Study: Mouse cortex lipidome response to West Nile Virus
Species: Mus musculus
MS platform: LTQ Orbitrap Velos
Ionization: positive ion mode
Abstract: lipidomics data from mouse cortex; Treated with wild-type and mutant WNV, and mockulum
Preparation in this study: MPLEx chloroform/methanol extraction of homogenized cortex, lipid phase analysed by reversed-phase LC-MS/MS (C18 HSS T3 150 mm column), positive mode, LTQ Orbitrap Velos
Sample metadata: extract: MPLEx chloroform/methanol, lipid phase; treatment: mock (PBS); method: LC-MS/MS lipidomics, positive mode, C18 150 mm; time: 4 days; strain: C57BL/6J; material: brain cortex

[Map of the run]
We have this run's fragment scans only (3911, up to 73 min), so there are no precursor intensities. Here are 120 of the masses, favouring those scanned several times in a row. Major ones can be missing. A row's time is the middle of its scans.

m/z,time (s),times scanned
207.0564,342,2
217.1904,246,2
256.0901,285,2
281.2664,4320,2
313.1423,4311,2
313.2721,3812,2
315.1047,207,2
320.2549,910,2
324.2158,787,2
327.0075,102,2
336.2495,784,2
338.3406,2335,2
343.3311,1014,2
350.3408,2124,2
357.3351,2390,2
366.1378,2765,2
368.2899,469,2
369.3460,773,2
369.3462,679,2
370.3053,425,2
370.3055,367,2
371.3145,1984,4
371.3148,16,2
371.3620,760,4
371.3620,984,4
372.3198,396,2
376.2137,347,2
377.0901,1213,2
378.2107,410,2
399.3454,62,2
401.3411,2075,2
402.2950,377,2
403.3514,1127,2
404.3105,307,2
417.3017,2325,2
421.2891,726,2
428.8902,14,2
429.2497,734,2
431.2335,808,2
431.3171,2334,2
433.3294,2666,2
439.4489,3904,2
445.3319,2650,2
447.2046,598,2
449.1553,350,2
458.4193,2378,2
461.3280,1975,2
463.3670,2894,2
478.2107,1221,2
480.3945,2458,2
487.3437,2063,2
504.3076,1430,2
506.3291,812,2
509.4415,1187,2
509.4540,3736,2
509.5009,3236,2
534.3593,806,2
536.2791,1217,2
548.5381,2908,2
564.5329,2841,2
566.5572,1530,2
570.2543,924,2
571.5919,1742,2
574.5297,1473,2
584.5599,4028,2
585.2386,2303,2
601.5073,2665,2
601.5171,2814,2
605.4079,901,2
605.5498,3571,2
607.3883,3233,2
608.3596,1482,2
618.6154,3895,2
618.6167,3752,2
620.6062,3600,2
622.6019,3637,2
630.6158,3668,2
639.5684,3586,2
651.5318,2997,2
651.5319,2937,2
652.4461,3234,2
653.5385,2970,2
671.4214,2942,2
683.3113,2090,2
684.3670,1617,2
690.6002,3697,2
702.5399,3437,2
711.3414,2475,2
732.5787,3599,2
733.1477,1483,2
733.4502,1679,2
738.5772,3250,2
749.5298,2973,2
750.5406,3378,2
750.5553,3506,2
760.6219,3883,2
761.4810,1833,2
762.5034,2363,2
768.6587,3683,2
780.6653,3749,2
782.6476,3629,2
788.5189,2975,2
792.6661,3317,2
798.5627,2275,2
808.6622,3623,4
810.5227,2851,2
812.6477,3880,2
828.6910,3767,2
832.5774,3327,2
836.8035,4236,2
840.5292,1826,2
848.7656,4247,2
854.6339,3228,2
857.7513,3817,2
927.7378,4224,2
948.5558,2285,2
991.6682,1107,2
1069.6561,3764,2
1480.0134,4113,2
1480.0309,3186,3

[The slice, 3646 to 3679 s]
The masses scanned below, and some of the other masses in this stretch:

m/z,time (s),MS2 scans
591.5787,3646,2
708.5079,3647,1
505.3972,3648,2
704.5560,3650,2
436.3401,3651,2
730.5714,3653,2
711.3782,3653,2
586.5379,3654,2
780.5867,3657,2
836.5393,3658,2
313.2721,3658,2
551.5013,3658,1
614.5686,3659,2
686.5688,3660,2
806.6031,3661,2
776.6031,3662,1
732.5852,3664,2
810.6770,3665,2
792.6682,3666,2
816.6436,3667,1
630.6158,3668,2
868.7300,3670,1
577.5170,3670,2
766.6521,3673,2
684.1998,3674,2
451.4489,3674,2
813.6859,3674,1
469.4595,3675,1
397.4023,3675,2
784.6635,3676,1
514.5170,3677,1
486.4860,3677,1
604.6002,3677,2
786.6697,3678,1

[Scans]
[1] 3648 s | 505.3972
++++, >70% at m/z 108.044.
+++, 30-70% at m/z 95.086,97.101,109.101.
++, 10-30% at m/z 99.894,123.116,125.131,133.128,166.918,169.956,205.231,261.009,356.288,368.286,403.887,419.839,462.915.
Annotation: Tentative composition C30H53N2O4+. (p = 0.55).
Peaks:
95.086 = C7H11+
97.101 = C7H13+
108.044 = C6H6NO+
109.101 = C8H13+
123.116 = C9H15+

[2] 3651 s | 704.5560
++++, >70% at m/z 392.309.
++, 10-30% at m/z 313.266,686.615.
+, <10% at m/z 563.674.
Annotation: Ion formula C39H79NO7P+; adduct and structure open. This scan alone may not settle the call.

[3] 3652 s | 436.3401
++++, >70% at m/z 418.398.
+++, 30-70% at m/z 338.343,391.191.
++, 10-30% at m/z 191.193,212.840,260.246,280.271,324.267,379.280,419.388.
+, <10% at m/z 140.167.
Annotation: Tentative composition C26H46NO4+. Some main peaks are unassigned, so the spectrum may be mixed.

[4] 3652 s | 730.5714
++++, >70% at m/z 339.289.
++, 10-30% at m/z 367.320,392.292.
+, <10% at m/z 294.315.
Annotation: Ion formula C41H81NO7P+; adduct and structure open. (p = 0.99). Class: Glycerophospholipids.
Peaks:
294.315 = C20H40N+
339.289 = C21H39O3+
367.320 = C23H43O3+
392.292 = C20H43NO4P+

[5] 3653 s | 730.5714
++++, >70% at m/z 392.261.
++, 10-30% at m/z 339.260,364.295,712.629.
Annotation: Ion formula C41H81NO7P+; adduct and structure open. (p = 0.97). Class: Glycerophospholipids. This scan alone may not settle the call.
Peaks:
364.295 = C23H40O3+•

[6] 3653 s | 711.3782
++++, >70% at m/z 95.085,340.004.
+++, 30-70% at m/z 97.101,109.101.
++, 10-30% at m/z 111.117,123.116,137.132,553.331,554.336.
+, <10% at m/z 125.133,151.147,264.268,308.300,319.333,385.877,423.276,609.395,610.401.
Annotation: Low-mass fragments fit 151.147 C11H19+, 137.132 C10H17+, 125.133 C9H17+, 123.116 C9H15+, 111.117 C8H15+, 109.101 C8H13+, 97.101 C7H13+, 95.085 C7H11+.

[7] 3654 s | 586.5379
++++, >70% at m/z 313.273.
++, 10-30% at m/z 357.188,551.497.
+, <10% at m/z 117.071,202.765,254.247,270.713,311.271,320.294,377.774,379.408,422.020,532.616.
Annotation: Tentative composition C35H72NO5+.
Peaks:
117.071 = C9H9+
254.247 = C16H32NO+
313.273 = C19H37O3+
320.294 = C21H38NO+

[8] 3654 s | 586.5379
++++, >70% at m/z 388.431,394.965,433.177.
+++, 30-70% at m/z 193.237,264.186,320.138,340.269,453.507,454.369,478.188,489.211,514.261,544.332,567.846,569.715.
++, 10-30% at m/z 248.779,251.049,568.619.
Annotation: Tentative composition C35H72NO5+. This scan alone may not settle the call.

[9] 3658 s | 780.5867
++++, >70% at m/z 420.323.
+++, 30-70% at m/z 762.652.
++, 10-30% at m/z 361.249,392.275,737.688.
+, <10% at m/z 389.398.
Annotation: Tentative composition C45H83NO7P+. (p = 0.82).
Peaks:
361.249 = C19H38O4P+
420.323 = C22H47NO4P+

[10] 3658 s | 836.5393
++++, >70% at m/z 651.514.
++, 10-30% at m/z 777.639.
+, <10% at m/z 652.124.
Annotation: Ion C46H79NO10P+, likely [M+H]+ of C46H78NO10P; structure open. (p = 0.91) Class: Glycerophospholipids. This scan alone may not settle the call.

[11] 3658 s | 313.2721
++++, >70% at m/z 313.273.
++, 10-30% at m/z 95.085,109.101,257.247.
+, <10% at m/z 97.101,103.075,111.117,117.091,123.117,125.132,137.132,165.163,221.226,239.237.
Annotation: Ion formula C19H37O3+; adduct and structure open. (p = 1.00).
Peaks:
95.085 = C7H11+
97.101 = C7H13+
103.075 = C5H11O2+
109.101 = C8H13+
111.117 = C8H15+
117.091 = C6H13O2+
123.117 = C9H15+
125.132 = C9H17+
137.132 = C10H17+
165.163 = C12H21+
221.226 = C16H29+ (C3H8O3 lost)
239.237 = C16H31O+ (C3H6O2 lost)
257.247 = C16H33O2+ (C3H4O lost)
313.273 = precursor

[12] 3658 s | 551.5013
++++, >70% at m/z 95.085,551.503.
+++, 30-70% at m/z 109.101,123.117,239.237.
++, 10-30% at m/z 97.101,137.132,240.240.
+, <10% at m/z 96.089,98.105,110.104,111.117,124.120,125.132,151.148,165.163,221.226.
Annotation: Ion formula C35H67O4+; adduct and structure open. (p = 1.00). Class: Glycerolipids.
Peaks:
95.085 = C7H11+
97.101 = C7H13+
109.101 = C8H13+
111.117 = C8H15+
123.117 = C9H15+
125.132 = C9H17+
137.132 = C10H17+
151.148 = C11H19+
165.163 = C12H21+
221.226 = C16H29+
239.237 = C16H31O+
551.503 = precursor

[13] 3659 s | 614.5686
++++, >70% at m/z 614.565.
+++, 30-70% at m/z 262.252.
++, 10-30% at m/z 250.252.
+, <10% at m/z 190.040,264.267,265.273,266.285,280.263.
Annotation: Formula candidates: C37H76NO5+, score 0.88. Under C37H76NO5+: fragment formulas: 280.263 C18H34NO+, 266.285 C18H36N+, 264.267 C18H34N+, 262.252 C18H32N+, 250.252 C17H32N+.

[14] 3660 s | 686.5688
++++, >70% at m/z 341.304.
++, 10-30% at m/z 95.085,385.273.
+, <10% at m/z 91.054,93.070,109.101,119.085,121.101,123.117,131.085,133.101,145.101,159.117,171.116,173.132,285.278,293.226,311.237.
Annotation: Lipid DG 18:0_22:6 (C43H72O5, [M+NH4]+), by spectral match. Chain lengths come from the fragments; sn-positions and double-bond positions are open. Compound class: diacylglycerol.
Peaks:
91.054 = C7H7+
93.070 = C7H9+
95.085 = C7H11+
109.101 = C8H13+
119.085 = C9H11+
121.101 = C9H13+
123.117 = C9H15+
131.085 = C10H11+
133.101 = C10H13+
145.101 = C11H13+
159.117 = C12H15+
171.116 = C13H15+
173.132 = C13H17+
285.278 = C18H37O2+
293.226 = C22H29+
311.237 = C22H31O+
341.304 = C21H41O3+
385.273 = C25H37O3+

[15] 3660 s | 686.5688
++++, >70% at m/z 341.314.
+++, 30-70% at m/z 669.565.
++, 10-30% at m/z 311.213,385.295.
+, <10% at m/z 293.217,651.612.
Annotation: Ion formula C43H76NO5+; adduct and structure open. This scan alone may not settle the call. Some main peaks are unassigned, so the spectrum may be mixed.

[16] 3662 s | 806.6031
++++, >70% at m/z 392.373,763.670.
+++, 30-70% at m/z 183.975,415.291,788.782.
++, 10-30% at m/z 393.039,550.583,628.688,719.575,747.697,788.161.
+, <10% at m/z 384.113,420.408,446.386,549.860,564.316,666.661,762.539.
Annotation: Tentative composition C47H85NO7P+.

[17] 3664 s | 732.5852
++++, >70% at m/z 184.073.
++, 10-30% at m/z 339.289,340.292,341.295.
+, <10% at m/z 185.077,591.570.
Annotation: Tentative composition C41H83NO7P+. (p = 0.81). Class: Glycerophospholipids.
Peaks:
184.073 = C5H15NO4P+
339.289 = C21H39O3+
591.570 = C39H75O3+

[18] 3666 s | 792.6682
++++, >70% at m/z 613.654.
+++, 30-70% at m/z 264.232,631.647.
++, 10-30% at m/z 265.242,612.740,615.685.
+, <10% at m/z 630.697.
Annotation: Tentatively the lipid HexCer 42:2;O2 (C48H91NO8, [M+H-H2O]+). This scan alone may not settle the call. (p = 0.65).
Peaks:
264.232 = C17H30NO+

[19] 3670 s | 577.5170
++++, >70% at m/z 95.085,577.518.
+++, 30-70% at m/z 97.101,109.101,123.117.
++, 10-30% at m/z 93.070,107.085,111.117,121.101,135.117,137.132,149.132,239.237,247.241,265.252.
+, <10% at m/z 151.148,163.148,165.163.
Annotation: Ion formula C37H69O4+; adduct and structure open. (p = 1.00). Class: Glycerolipids.
Peaks:
93.070 = C7H9+
95.085 = C7H11+
97.101 = C7H13+
107.085 = C8H11+
109.101 = C8H13+
111.117 = C8H15+
121.101 = C9H13+
123.117 = C9H15+
135.117 = C10H15+
137.132 = C10H17+
149.132 = C11H17+
151.148 = C11H19+
163.148 = C12H19+
165.163 = C12H21+
239.237 = C16H31O+
247.241 = C18H31+
265.252 = C18H33O+
577.518 = precursor

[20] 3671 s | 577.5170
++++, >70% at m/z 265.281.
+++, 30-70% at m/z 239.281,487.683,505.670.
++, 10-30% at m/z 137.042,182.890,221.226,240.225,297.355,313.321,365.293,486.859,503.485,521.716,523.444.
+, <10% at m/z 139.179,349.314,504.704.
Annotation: Ion formula C37H69O4+; adduct and structure open. This scan alone may not settle the call.

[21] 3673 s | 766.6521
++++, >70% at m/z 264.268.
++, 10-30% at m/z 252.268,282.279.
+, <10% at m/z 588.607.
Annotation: Ion C46H88NO7+, likely [M+H-H2O]+ of C46H89NO8; structure open. (p = 0.99). Class: Sphingolipids.
Peaks:
252.268 = C17H34N+
264.268 = C18H34N+
282.279 = C18H36NO+
588.607 = C40H78NO+

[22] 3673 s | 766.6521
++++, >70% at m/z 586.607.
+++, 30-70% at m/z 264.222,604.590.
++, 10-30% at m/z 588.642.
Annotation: Ion C46H88NO7+, likely [M+H-H2O]+ of C46H89NO8; structure open. This scan alone may not settle the call. (p = 0.92).
Peaks:
588.642 = C41H82N+
604.590 = C44H76+•

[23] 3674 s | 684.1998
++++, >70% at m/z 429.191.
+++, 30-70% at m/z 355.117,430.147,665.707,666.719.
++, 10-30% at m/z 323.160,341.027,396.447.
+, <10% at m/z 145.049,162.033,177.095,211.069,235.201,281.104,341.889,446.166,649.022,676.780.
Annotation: Likely siloxane background ion. This scan alone may not settle the call. (p = 0.93)

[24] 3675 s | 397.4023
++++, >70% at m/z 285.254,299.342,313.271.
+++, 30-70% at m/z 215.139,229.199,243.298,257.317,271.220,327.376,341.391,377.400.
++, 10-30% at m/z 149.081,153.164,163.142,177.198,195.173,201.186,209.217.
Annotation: Tentative composition C26H53O2+. Some main peaks are unassigned, so the spectrum may be mixed.

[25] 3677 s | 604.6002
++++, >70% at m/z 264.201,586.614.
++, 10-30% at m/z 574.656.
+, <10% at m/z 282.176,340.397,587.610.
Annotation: Ion formula C40H78NO2+; adduct and structure open. This scan alone may not settle the call. Some main peaks are unassigned, so the spectrum may be mixed.

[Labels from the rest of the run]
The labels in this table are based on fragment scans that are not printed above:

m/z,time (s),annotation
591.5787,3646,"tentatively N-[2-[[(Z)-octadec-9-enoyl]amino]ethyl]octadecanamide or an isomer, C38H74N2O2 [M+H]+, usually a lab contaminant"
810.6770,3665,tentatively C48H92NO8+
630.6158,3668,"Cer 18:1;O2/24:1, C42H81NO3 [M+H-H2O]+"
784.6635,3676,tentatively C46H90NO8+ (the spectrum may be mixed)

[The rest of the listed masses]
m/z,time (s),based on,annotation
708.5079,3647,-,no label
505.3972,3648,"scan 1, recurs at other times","tentatively C30H53N2O4+ (perhaps background, or a peak's tail)"
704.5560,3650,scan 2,probably C39H79NO7P+
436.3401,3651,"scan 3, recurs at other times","tentatively C26H46NO4+ (the spectrum may be mixed) (perhaps background, or a peak's tail)"
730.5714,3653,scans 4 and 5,C41H81NO7P+
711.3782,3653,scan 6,no label
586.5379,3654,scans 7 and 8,tentatively C35H72NO5+
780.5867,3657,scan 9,tentatively C45H83NO7P+
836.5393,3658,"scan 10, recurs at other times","probably C46H78NO10P [M+H]+ (perhaps background, or a peak's tail)"
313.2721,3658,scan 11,C19H37O3+
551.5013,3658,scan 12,C35H67O4+
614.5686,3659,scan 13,no label
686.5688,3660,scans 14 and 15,"putatively DG 18:0_22:6, C43H72O5 [M+NH4]+"
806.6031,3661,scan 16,tentatively C47H85NO7P+
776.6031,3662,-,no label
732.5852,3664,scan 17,tentatively C41H83NO7P+
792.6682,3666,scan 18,"tentatively HexCer 42:2;O2, C48H91NO8 [M+H-H2O]+"
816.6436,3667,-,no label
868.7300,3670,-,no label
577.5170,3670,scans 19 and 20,C37H69O4+
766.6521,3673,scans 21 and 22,probably C46H89NO8 [M+H-H2O]+
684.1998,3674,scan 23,probably a siloxane background ion
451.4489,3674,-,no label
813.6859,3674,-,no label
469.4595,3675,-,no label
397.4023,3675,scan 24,tentatively C26H53O2+ (the spectrum may be mixed)
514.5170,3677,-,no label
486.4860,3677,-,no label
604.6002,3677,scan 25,probably C40H78NO2+ (the spectrum may be mixed)
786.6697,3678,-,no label